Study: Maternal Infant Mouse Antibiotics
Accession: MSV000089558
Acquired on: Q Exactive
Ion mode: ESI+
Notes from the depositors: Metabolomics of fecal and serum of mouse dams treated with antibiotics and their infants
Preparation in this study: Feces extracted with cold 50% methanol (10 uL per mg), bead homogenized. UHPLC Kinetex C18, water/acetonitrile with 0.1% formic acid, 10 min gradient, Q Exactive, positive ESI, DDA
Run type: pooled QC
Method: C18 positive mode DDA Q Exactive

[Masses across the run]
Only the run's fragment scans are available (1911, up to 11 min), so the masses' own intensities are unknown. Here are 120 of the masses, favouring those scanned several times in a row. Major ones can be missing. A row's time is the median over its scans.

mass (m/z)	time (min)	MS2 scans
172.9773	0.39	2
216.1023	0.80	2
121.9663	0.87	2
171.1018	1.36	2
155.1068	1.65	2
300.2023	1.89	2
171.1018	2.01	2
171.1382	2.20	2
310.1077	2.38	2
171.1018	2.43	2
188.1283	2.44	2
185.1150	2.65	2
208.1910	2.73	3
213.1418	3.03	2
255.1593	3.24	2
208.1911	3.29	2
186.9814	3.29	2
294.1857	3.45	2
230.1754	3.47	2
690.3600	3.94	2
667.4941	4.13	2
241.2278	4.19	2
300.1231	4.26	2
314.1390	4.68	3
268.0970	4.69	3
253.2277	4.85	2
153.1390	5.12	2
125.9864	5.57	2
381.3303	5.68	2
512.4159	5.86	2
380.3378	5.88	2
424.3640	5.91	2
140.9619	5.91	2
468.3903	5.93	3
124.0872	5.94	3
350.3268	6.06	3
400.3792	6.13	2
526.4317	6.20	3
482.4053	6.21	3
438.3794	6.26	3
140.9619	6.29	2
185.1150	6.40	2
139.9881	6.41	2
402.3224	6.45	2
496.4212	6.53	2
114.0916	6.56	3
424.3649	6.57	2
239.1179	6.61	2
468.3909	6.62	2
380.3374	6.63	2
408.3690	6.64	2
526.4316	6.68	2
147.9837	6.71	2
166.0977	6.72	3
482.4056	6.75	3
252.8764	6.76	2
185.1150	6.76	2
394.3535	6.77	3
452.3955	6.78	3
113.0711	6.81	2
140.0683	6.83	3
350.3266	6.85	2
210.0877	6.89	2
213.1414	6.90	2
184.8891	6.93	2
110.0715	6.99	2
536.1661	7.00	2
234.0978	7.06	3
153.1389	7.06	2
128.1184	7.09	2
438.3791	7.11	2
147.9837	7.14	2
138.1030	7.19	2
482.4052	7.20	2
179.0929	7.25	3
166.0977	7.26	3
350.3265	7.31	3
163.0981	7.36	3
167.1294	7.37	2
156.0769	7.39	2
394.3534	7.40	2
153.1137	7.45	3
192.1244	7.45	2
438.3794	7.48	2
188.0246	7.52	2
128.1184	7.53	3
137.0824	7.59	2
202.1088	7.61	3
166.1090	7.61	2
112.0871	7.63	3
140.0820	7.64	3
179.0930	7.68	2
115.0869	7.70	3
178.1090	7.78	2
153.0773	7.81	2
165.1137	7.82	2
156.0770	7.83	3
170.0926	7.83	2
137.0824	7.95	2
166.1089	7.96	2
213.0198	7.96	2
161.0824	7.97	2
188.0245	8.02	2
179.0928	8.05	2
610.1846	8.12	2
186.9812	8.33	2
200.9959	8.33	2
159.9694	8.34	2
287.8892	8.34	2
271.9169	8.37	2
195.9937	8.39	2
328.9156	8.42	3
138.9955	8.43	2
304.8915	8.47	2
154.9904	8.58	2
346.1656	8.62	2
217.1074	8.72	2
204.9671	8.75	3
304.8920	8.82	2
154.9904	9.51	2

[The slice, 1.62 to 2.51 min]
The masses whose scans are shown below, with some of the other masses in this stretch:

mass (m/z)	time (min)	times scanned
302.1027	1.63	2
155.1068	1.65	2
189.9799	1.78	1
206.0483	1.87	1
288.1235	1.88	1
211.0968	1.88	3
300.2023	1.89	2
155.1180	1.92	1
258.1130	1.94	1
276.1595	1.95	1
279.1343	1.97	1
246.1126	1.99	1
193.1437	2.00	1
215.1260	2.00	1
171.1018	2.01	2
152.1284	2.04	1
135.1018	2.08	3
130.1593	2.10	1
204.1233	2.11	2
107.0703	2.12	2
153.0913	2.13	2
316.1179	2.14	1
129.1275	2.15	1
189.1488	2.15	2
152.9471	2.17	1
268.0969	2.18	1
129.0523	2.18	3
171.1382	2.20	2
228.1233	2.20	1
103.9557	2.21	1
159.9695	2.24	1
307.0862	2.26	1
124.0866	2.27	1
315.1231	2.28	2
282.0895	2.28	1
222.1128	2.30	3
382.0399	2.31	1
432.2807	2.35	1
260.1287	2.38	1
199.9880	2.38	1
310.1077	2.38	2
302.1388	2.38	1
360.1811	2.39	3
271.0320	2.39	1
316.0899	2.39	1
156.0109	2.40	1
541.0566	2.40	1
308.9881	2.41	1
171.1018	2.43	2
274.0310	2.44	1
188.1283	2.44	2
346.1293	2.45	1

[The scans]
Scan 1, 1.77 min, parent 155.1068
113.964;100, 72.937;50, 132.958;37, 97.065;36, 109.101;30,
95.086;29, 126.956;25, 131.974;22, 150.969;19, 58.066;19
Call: Likely formula C9H14O2 ([M+H]+, ion C9H15O2+). Much of the strong signal is not assigned to this ion.

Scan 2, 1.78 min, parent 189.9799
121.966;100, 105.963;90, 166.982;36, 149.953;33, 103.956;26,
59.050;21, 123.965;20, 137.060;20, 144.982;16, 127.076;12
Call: Likely inorganic or metal-containing ion. Confidence 0.80.

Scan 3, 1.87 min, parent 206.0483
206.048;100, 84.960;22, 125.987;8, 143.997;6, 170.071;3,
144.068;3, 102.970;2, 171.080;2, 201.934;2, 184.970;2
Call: Ion formula probably C10H9ClN3+. A better scan would help confirm this.

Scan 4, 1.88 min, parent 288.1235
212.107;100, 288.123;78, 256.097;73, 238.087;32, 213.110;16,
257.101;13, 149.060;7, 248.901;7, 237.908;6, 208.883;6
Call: Likely formula C16H17NO4 ([M+H]+, ion C16H18NO4+). Confidence 0.73.
Chance of each structure for C16H17NO4 [M+H]+:
COC1C=CC2=CC(=O)N3CCC4=C(CC(=O)OC4)C23C1, p=12%
none of these, p=88%
Annotated peaks:
149.060 C9H9O2+ (C7H9NO2 lost)
212.107 C14H14NO+ (C2H4O3 lost)
238.087 C15H12NO2+
256.097 C15H14NO3+ (CH4O lost)
288.123 C16H18NO4+ precursor

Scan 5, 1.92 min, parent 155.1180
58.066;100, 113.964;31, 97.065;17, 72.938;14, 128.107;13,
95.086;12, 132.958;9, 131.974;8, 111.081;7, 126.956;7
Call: Likely formula C8H14N2O ([M+H]+, ion C8H15N2O+). Confidence 0.76.
Chance of each structure for C8H14N2O [M+H]+:
N-(2-cyanopropan-2-yl)-2-methylpropanamide, CC(C)C(=O)NC(C)(C)C#N, p=9%
N-(1-cyanopropyl)butanamide, CCCC(=O)NC(C#N)CC, p=7%
N-(1-cyanopropyl)-2-methylpropanamide, CCC(C#N)NC(=O)C(C)C, p=6%
none of these, p=78%
Annotated peaks:
58.066 C3H8N+ (C5H7NO lost)
95.086 C7H11+ (CH4N2O lost)
97.065 C6H9O+ (C2H6N2 lost)
111.081 C7H11O+ (CH4N2 lost)
128.107 C7H14NO+ (HCN lost)

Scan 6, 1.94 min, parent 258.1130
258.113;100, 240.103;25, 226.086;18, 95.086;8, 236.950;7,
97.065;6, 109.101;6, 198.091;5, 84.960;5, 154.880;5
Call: Likely formula C15H15NO3 ([M+H]+, ion C15H16NO3+). Confidence 0.72.
Annotated peaks:
95.086 C7H11+ (C8H5NO3 lost)
97.065 C6H9O+ (C9H7NO2 lost)
198.091 C13H12NO+ (C2H4O2 lost)
226.086 C14H12NO2+ (CH4O lost)
240.103 C15H14NO2+ (H2O lost)
258.113 C15H16NO3+ precursor

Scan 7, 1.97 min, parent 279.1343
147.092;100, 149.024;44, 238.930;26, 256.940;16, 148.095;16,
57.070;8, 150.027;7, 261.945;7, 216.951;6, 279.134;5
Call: Precursor loses C5H8O4 to 147.092. Small ions: 147.092 C9H11N2+, 57.070 C4H9+. Tentative formulas, best first: C14H19N2O4+ 0.18.

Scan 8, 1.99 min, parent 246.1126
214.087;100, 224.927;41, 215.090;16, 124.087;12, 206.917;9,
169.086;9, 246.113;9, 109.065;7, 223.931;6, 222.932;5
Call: Ion formula probably C14H16NO3+. Confidence 0.87.
Annotated peaks:
109.065 C7H9O+ (C7H7NO2 lost)
169.086 C9H13O3+ (C5H3N lost)
214.087 C13H12NO2+ (CH4O lost)
246.113 C14H16NO3+ precursor

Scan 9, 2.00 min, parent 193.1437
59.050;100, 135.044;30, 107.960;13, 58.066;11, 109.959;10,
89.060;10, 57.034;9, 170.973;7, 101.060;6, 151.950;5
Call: Likely formula C9H20O4 ([M+H]+, ion C9H21O4+). Confidence 0.92. Likely class: Organooxygen compounds. A better scan would help confirm this.
Chance of each structure for C9H20O4 [M+H]+:
2-[2-(2-hydroxypropoxy)propoxy]propan-1-ol, CC(O)COC(C)COC(C)CO, p=31%
3-[3-(3-hydroxypropoxy)propoxy]propan-1-ol, OCCCOCCCOCCCO, p=25%
1-[2-(2-hydroxypropoxy)propoxy]propan-2-ol, CC(O)COCC(C)OCC(C)O, p=4%
none of these, p=40%
Annotated peaks:
57.034 C3H5O+
59.050 C3H7O+ (C6H14O3 lost)
89.060 C4H9O2+ (C5H12O2 lost)
101.060 C5H9O2+

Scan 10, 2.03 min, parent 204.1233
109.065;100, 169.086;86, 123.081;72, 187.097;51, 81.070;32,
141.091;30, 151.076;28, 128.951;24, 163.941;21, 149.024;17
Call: Likely formula C9H14O4 ([M+NH4]+, ion C9H18NO4+). Confidence 0.96.
Annotated peaks:
81.070 C6H9+ (C3H9NO4 lost)
109.065 C7H9O+
123.081 C8H11O+
141.091 C8H13O2+ (CH5NO2 lost)
151.076 C9H11O2+ (2 H2O + NH3 lost)
169.086 C9H13O3+ (H2O + NH3 lost)
187.097 C9H15O4+ (NH3 lost)

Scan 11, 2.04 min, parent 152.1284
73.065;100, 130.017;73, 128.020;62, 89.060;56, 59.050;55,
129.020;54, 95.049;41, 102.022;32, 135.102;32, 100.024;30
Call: [M+NH4]+ of C6H14O3; a weak lead is 2-(2-Ethoxyethoxy)ethanol, CCOCCOCCO or something close to it. Much of the strong signal is not assigned to this ion.

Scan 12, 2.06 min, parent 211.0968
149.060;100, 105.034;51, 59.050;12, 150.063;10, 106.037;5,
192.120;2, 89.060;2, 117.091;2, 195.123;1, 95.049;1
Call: Likely formula C11H14O4 ([M+H]+, ion C11H15O4+). Confidence 1.00. Likely class: Benzene and substituted derivatives.
Chance of each structure for C11H14O4 [M+H]+:
2-(2-Hydroxyethoxy)ethyl benzoate, O=C(OCCOCCO)c1ccccc1, p=57%
none of these, p=43%
Annotated peaks:
59.050 C3H7O+ (C8H8O3 lost)
105.034 C7H5O+ (C4H10O3 lost)
149.060 C9H9O2+ (C2H6O2 lost)

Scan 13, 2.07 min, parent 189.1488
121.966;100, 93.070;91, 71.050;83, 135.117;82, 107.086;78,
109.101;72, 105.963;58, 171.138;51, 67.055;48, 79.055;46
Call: Likely formula C10H20O3 ([M+H]+, ion C10H21O3+). Confidence 0.93.
Annotated peaks:
67.055 C5H7+
71.050 C4H7O+ (C6H14O2 lost)
79.055 C6H7+
93.070 C7H9+
107.086 C8H11+
109.101 C8H13+
135.117 C10H15+ (3 H2O lost)
171.138 C10H19O2+ (H2O lost)

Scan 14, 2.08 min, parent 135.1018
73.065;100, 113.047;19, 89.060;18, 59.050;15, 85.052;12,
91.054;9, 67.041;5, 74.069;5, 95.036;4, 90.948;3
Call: Likely formula C6H14O3 ([M+H]+, ion C6H15O3+). Confidence 0.99. Likely class: Organooxygen compounds.
Annotated peaks:
59.050 C3H7O+ (C3H8O2 lost)
73.065 C4H9O+ (C2H6O2 lost)
89.060 C4H9O2+ (C2H6O lost)

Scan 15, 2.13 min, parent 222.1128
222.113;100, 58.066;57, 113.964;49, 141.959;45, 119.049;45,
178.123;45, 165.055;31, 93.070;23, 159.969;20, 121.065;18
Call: Composition C12H16NO3+; not identified further. Confidence 1.00.
Annotated peaks:
58.066 C3H8N+ (C9H8O3 lost)
93.070 C7H9+ (C5H7NO3 lost)
119.049 C8H7O+ (C4H9NO2 lost)
121.065 C8H9O+ (C4H7NO2 lost)
165.055 C9H9O3+ (C3H7N lost)
178.123 C11H16NO+ (CO2 lost)
222.113 C12H16NO3+ precursor

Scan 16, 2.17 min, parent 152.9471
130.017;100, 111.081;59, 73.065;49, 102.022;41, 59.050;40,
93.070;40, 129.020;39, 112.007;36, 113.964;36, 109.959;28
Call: No confident match or formula.

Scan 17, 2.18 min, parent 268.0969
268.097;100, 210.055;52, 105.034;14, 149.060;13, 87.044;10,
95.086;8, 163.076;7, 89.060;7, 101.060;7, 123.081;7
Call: Ion formula probably C16H14NO3+. Confidence 0.85.
Annotated peaks:
87.044 C4H7O2+ (C12H7NO lost)
105.034 C7H5O+ (C9H9NO2 lost)
149.060 C9H9O2+ (C7H5NO lost)
163.076 C10H11O2+ (C6H3NO lost)
210.055 C13H8NO2+ (C3H6O lost)
268.097 C16H14NO3+ precursor

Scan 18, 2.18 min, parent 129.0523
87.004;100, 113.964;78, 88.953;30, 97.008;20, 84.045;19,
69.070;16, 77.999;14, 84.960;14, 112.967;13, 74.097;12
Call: Composition C4H10NaO3+; not identified further. Another ion of the same compound would help confirm this. Much of the strong signal is not assigned to this ion.

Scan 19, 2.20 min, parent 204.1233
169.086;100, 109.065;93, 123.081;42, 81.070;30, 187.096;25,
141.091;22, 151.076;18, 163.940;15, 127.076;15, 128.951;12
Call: Likely formula C9H14O4 ([M+NH4]+, ion C9H18NO4+). Confidence 0.94.
Chance of each structure for C9H14O4 [M+NH4]+:
3-(2,2-dimethyl-5-oxooxolan-3-yl)propanoic acid, CC1(C)OC(=O)CC1CCC(=O)O, p=6%
3-hydroxy-5,5-dimethyl-3-(2-oxopropyl)oxolan-2-one, CC(=O)CC1(O)CC(C)(C)OC1=O, p=4%
none of these, p=90%
Annotated peaks:
81.070 C6H9+ (C3H9NO4 lost)
109.065 C7H9O+
123.081 C8H11O+
127.076 C7H11O2+ (C2H7NO2 lost)
141.091 C8H13O2+ (CH5NO2 lost)
151.076 C9H11O2+ (2 H2O + NH3 lost)
169.086 C9H13O3+ (H2O + NH3 lost)
187.096 C9H15O4+ (NH3 lost)

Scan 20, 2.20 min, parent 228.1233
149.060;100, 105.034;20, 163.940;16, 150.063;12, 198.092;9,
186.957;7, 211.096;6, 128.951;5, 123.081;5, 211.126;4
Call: Likely formula C11H14O4 ([M+NH4]+, ion C11H18NO4+). Confidence 0.92. Likely class: Benzene and substituted derivatives.
Chance of each structure for C11H14O4 [M+NH4]+:
2-(2-Hydroxyethoxy)ethyl benzoate, O=C(OCCOCCO)c1ccccc1, p=59%
none of these, p=41%
Annotated peaks:
105.034 C7H5O+
123.081 C8H11O+ (C3H7NO3 lost)
149.060 C9H9O2+
211.096 C11H15O4+ (NH3 lost)

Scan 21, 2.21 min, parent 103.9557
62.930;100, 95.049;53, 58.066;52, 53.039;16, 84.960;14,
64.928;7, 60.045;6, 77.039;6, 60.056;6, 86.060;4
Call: Unassigned.

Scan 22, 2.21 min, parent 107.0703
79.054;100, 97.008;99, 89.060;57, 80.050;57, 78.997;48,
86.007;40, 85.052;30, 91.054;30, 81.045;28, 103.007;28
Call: Likely formula C4H10O3 ([M+H]+, ion C4H11O3+). Much of the strong signal is not assigned to this ion.

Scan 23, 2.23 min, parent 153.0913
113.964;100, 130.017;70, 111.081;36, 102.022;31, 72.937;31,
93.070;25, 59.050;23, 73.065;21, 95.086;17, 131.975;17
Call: Likely formula C9H12O2 ([M+H]+, ion C9H13O2+). Much of the strong signal is not assigned to this ion.

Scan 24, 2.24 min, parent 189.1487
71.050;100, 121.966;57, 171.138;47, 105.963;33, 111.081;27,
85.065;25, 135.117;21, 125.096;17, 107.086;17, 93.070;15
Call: Likely formula C10H20O3 ([M+H]+, ion C10H21O3+). Confidence 0.94.
Chance of each structure for C10H20O3 [M+H]+:
10-Hydroxydecanoic acid, O=C(O)CCCCCCCCCO, p=6%
2,6-Dimethyl-7-octene-2,3,6-triol, C=CC(C)(O)CCC(O)C(C)(C)O, p=4%
none of these, p=90%
Annotated peaks:
71.050 C4H7O+ (C6H14O2 lost)
85.065 C5H9O+ (C5H12O2 lost)
93.070 C7H9+
107.086 C8H11+
111.081 C7H11O+
125.096 C8H13O+
135.117 C10H15+ (3 H2O lost)
171.138 C10H19O2+ (H2O lost)

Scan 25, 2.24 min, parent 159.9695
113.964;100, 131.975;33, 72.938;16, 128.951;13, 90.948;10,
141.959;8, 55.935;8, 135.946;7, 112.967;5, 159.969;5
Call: Likely inorganic or metal-containing ion. Confidence 0.80.

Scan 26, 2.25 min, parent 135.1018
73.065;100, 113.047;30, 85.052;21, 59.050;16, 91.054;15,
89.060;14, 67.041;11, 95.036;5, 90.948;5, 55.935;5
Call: Likely formula C6H14O3 ([M+H]+, ion C6H15O3+). Confidence 0.99. Likely class: Organooxygen compounds.
Annotated peaks:
59.050 C3H7O+ (C3H8O2 lost)
73.065 C4H9O+ (C2H6O2 lost)
89.060 C4H9O2+ (C2H6O lost)

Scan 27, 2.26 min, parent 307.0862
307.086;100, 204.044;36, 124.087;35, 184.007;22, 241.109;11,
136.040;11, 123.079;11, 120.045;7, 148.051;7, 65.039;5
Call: [M+H]+ of C13H14N4O3S, probably Cc1cc(C)nc(NS(=O)(=O)c2ccc(NC=O)cc2)n1. Confidence 0.73. Likely class: Benzene and substituted derivatives.
Chance of each structure for C13H14N4O3S [M+H]+:
Cc1cc(C)nc(NS(=O)(=O)c2ccc(NC=O)cc2)n1, p=73%
none of these, p=27%
Annotated peaks:
65.039 C5H5+
120.045 C7H6NO+ from *c1ccc(NC=O)cc1
123.079 C6H9N3+•
124.087 C6H10N3+ from *Nc1nc(C)cc(C)n1
136.040 C7H6NO2+ (C6H9N3OS lost)
148.051 C7H6N3O+ (C6H9NO2S lost)
184.007 C7H6NO3S+ from *S(=O)(=O)c1ccc(NC=O)cc1
204.044 C6H10N3O3S+ (C7H5N lost)
241.109 C13H13N4O+ (H2O2S lost)
307.086 C13H15N4O3S+ precursor

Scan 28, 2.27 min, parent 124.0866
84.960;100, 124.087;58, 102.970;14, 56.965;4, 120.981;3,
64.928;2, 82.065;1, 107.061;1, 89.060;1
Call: Ion formula probably C6H10N3+. The call may need more than this one scan. Much of the strong signal is not assigned to this ion.

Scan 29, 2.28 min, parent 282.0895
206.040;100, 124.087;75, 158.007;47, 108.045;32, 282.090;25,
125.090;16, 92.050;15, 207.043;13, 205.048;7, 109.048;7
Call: Small ions: 124.087 C6H10N3+, 108.045 C6H6NO+, 92.050 C6H6N+.

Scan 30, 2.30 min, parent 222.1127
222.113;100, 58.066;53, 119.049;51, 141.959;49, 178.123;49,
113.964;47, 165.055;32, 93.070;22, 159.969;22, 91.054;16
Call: Composition C12H16NO3+; not identified further. Confidence 1.00.
Annotated peaks:
58.066 C3H8N+ (C9H8O3 lost)
91.054 C7H7+ (C5H9NO3 lost)
93.070 C7H9+ (C5H7NO3 lost)
119.049 C8H7O+ (C4H9NO2 lost)
165.055 C9H9O3+ (C3H7N lost)
178.123 C11H16NO+ (CO2 lost)
222.113 C12H16NO3+ precursor

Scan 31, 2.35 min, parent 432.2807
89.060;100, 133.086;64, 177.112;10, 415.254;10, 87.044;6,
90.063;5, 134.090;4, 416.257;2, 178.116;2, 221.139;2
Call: [M+NH4]+ of C18H38O10, probably Nonaethylene glycol, OCCOCCOCCOCCOCCOCCOCCOCCOCCO. Confidence 0.88. Likely class: Organooxygen compounds.
Chance of each structure for C18H38O10 [M+NH4]+:
Nonaethylene glycol, OCCOCCOCCOCCOCCOCCOCCOCCOCCO, p=88%
none of these, p=12%
Annotated peaks:
87.044 C4H7O2+
89.060 C4H9O2+ from *CCOCCO
133.086 C6H13O3+ from *CCOCCOCCO
177.112 C8H17O4+ from *CCOCCOCCOCCO
415.254 C18H39O10+ (NH3 lost)

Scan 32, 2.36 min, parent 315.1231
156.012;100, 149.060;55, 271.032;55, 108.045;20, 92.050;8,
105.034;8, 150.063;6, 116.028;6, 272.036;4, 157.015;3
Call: Composition C18H19O5+; not identified further. A better scan would help confirm this. Much of the strong signal is not assigned to this ion.

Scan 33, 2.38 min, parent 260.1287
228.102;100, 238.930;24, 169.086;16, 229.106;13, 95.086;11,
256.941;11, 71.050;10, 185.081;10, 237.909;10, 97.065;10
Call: Ion formula probably C15H18NO3+. Confidence 0.84.
Annotated peaks:
71.050 C4H7O+ (C11H11NO2 lost)
95.086 C7H11+ (C8H7NO3 lost)
97.065 C6H9O+ (C9H9NO2 lost)
169.086 C9H13O3+ (C6H5N lost)
228.102 C14H14NO2+ (CH4O lost)

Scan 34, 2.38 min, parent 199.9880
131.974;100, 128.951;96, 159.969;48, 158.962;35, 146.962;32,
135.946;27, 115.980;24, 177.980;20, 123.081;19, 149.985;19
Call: Likely inorganic or metal-containing ion. Confidence 0.80.

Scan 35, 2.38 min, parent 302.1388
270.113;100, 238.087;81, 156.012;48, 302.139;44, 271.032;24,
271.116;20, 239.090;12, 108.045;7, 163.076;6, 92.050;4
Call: Likely formula C17H19NO4 ([M+H]+, ion C17H20NO4+). Confidence 0.82.
Chance of each structure for C17H19NO4 [M+H]+:
COC(=O)C1=C(C)NC(C)=C(C(=O)OC)C1c1ccccc1, p=10%
CCc1ccc(C2C(C(=O)OC)=CNC=C2C(=O)OC)cc1, p=3%
none of these, p=87%
Annotated peaks:
108.045 C6H6NO+ (C11H14O3 lost)
163.076 C10H11O2+ (C7H9NO2 lost)
238.087 C15H12NO2+
270.113 C16H16NO3+ (CH4O lost)
302.139 C17H20NO4+ precursor

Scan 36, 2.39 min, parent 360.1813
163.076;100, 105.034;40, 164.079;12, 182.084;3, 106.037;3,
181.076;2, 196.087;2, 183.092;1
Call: [M+NH4]+ of C20H22O5; best candidate, uncertain: Di(propylene glycol) dibenzoate, CC(COCC(C)OC(=O)c1ccccc1)OC(=O)c1ccccc1. Confidence 0.63.
Chance of each structure for C20H22O5 [M+NH4]+:
Di(propylene glycol) dibenzoate, CC(COCC(C)OC(=O)c1ccccc1)OC(=O)c1ccccc1, p=63%
2-(2-benzoyloxypropoxy)propyl benzoate, CC(COC(=O)c1ccccc1)OCC(C)OC(=O)c1ccccc1, p=14%
2-(1-benzoyloxypropan-2-yloxy)propyl benzoate, CC(COC(=O)c1ccccc1)OC(C)COC(=O)c1ccccc1, p=6%
3-(3-benzoyloxypropoxy)propyl benzoate, O=C(OCCCOCCCOC(=O)c1ccccc1)c1ccccc1, p=4%
none of these, p=13%
Annotated peaks:
105.034 C7H5O+
163.076 C10H11O2+ (C10H15NO3 lost)

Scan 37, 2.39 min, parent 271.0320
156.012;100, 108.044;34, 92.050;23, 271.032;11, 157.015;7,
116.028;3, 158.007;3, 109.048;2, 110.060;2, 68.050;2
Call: C9H10N4O2S2, seen as [M+H]+. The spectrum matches sulfamethizole, Cc1nnc(NS(=O)(=O)c2ccc(N)cc2)s1 (MSI level 2). Belongs to Benzenoids / Benzene and substituted derivatives.
Annotated peaks:
92.050 C6H6N+ from *c1ccc(N)cc1
108.044 C6H6NO+ (C3H5N3OS2 lost)
110.060 C6H8NO+ (C3H3N3OS2 lost)
116.028 C3H6N3S+ (C6H5NO2S lost)
156.012 C6H6NO2S+ from *S(=O)(=O)c1ccc(N)cc1
271.032 C9H11N4O2S2+ precursor

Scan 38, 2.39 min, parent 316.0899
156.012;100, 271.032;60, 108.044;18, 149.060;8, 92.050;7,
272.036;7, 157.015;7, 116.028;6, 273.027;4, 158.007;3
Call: Precursor loses C2H7N to 271.032. Small ions: 108.044 C6H6NO+, 92.050 C6H6N+.

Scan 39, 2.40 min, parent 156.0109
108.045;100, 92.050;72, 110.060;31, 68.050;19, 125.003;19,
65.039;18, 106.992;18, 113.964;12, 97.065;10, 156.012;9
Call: Likely formula C6H5NO2S ([M+H]+, ion C6H6NO2S+). Confidence 0.85.
Annotated peaks:
65.039 C5H5+ (CHNO2S lost)
68.050 C4H6N+ (C2O2S lost)
92.050 C6H6N+ (O2S lost)
108.045 C6H6NO+ (OS lost)
113.964 C3NO2S+ (C3H6 lost)
156.012 C6H6NO2S+ precursor

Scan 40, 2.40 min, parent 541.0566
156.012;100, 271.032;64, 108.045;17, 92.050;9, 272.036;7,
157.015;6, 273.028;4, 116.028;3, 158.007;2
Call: Elutes with scan 37, and the two masses fit one molecule, C9H10N4O2S2, as [M+H]+ there and [2M+H]+ here. From this scan alone: Possibly a dimer of the ion at 271.032. Small ions: 108.045 C6H6NO+, 92.050 C6H6N+.

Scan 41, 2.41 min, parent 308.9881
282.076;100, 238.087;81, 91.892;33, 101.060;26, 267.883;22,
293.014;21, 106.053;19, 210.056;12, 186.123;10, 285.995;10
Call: Comes out with scan 37, and the two masses fit one molecule, C9H10N4O2S2, as [M+H]+ there and [M+K]+ here. So this ion is probably C9H10KN4O2S2+.

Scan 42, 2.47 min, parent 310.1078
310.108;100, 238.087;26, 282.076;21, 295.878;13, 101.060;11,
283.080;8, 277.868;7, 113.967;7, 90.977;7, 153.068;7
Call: Likely formula C18H15NO4 ([M+H]+, ion C18H16NO4+).

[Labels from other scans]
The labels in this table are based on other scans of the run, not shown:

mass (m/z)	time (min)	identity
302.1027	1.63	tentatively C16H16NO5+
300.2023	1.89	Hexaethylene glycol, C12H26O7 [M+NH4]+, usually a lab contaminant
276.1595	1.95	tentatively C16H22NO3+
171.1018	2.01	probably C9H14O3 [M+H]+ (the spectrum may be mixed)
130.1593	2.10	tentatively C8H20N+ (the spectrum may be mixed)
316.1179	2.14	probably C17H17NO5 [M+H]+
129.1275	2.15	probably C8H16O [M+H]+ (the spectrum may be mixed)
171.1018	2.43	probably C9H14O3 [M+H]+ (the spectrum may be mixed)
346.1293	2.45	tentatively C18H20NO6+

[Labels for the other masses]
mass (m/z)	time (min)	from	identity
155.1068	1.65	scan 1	probably C9H14O2 [M+H]+ (the spectrum may be mixed)
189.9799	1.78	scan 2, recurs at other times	probably an inorganic or metal-containing ion (perhaps background, or a peak's tail)
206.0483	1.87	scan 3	tentatively C10H9ClN3+
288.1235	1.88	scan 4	probably C16H17NO4 [M+H]+
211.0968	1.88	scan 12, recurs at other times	probably C11H14O4 [M+H]+ (perhaps background, or a peak's tail)
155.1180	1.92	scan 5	probably C8H14N2O [M+H]+
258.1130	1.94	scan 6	probably C15H15NO3 [M+H]+
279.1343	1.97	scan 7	unassigned
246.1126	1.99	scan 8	tentatively C14H16NO3+
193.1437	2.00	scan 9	probably C9H20O4 [M+H]+
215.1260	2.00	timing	probably [M+Na]+ of the molecule that gives 193.1437 (C9H20O4)
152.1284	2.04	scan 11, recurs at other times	tentatively 2-(2-Ethoxyethoxy)ethanol or an isomer, C6H14O3 [M+NH4]+ (the spectrum may be mixed), usually a lab contaminant (perhaps background, or a peak's tail)
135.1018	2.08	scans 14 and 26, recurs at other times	probably C6H14O3 [M+H]+ (perhaps background, or a peak's tail)
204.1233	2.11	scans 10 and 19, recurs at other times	probably C9H14O4 [M+NH4]+ (perhaps background, or a peak's tail)
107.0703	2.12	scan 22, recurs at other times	probably C4H10O3 [M+H]+ (the spectrum may be mixed) (perhaps background, or a peak's tail)
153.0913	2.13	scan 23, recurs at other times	probably C9H12O2 [M+H]+ (the spectrum may be mixed) (perhaps background, or a peak's tail)
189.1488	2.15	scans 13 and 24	probably C10H20O3 [M+H]+
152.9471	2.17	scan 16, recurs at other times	unassigned (perhaps background, or a peak's tail)
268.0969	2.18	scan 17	tentatively C16H14NO3+
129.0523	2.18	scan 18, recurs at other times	probably C4H10NaO3+ (the spectrum may be mixed) (perhaps background, or a peak's tail)
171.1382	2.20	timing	probably [M+H-H2O]+ of the molecule that gives 189.1488 (C10H20O3)
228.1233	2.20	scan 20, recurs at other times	probably C11H14O4 [M+NH4]+ (perhaps background, or a peak's tail)
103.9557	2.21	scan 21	unassigned
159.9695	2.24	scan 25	probably an inorganic or metal-containing ion
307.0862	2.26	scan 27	likely Cc1cc(C)nc(NS(=O)(=O)c2ccc(NC=O)cc2)n1, C13H14N4O3S [M+H]+
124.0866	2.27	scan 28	tentatively C6H10N3+ (the spectrum may be mixed)
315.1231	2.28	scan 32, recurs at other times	probably C18H19O5+ (the spectrum may be mixed) (perhaps background, or a peak's tail)
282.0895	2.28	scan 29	unassigned
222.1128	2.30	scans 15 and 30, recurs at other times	C12H16NO3+ (perhaps background, or a peak's tail)
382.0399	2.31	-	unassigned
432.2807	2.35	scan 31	likely Nonaethylene glycol, C18H38O10 [M+NH4]+, usually a lab contaminant
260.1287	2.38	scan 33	tentatively C15H18NO3+
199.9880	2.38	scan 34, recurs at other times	probably an inorganic or metal-containing ion (perhaps background, or a peak's tail)
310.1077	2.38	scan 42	probably C18H15NO4 [M+H]+
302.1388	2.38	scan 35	probably C17H19NO4 [M+H]+
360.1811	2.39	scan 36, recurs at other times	tentatively Di(propylene glycol) dibenzoate, C20H22O5 [M+NH4]+, usually a lab contaminant (perhaps background, or a peak's tail)
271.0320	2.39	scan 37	putatively sulfamethizole, C9H10N4O2S2 [M+H]+, often an added standard
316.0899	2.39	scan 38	unassigned
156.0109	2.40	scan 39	probably C6H5NO2S [M+H]+
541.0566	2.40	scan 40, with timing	probably [2M+H]+ of the molecule that gives 271.0320 (putatively sulfamethizole), often an added standard
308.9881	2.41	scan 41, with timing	probably [M+K]+ of the molecule that gives 271.0320 (putatively sulfamethizole), often an added standard
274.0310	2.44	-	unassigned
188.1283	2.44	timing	probably [M+NH4]+ of the molecule that gives 171.1018 (C9H14O3)

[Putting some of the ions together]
- At 2.00 min, 2 masses probably come from one molecule, C9H20O4: 193.1437 [M+H]+ and 215.1260 [M+Na]+.
- At 2.15 min, 2 masses probably come from one molecule, C10H20O3: 189.1488 [M+H]+ and 171.1382 [M+H-H2O]+.
- At 2.39 min, 3 masses probably come from one molecule, putatively sulfamethizole (C9H10N4O2S2), often an added standard: 271.0320 [M+H]+, 308.9881 [M+K]+ and 541.0566 [2M+H]+.
- At 2.43 min, 2 masses probably come from one molecule, C9H14O3: 171.1018 [M+H]+ and 188.1283 [M+NH4]+.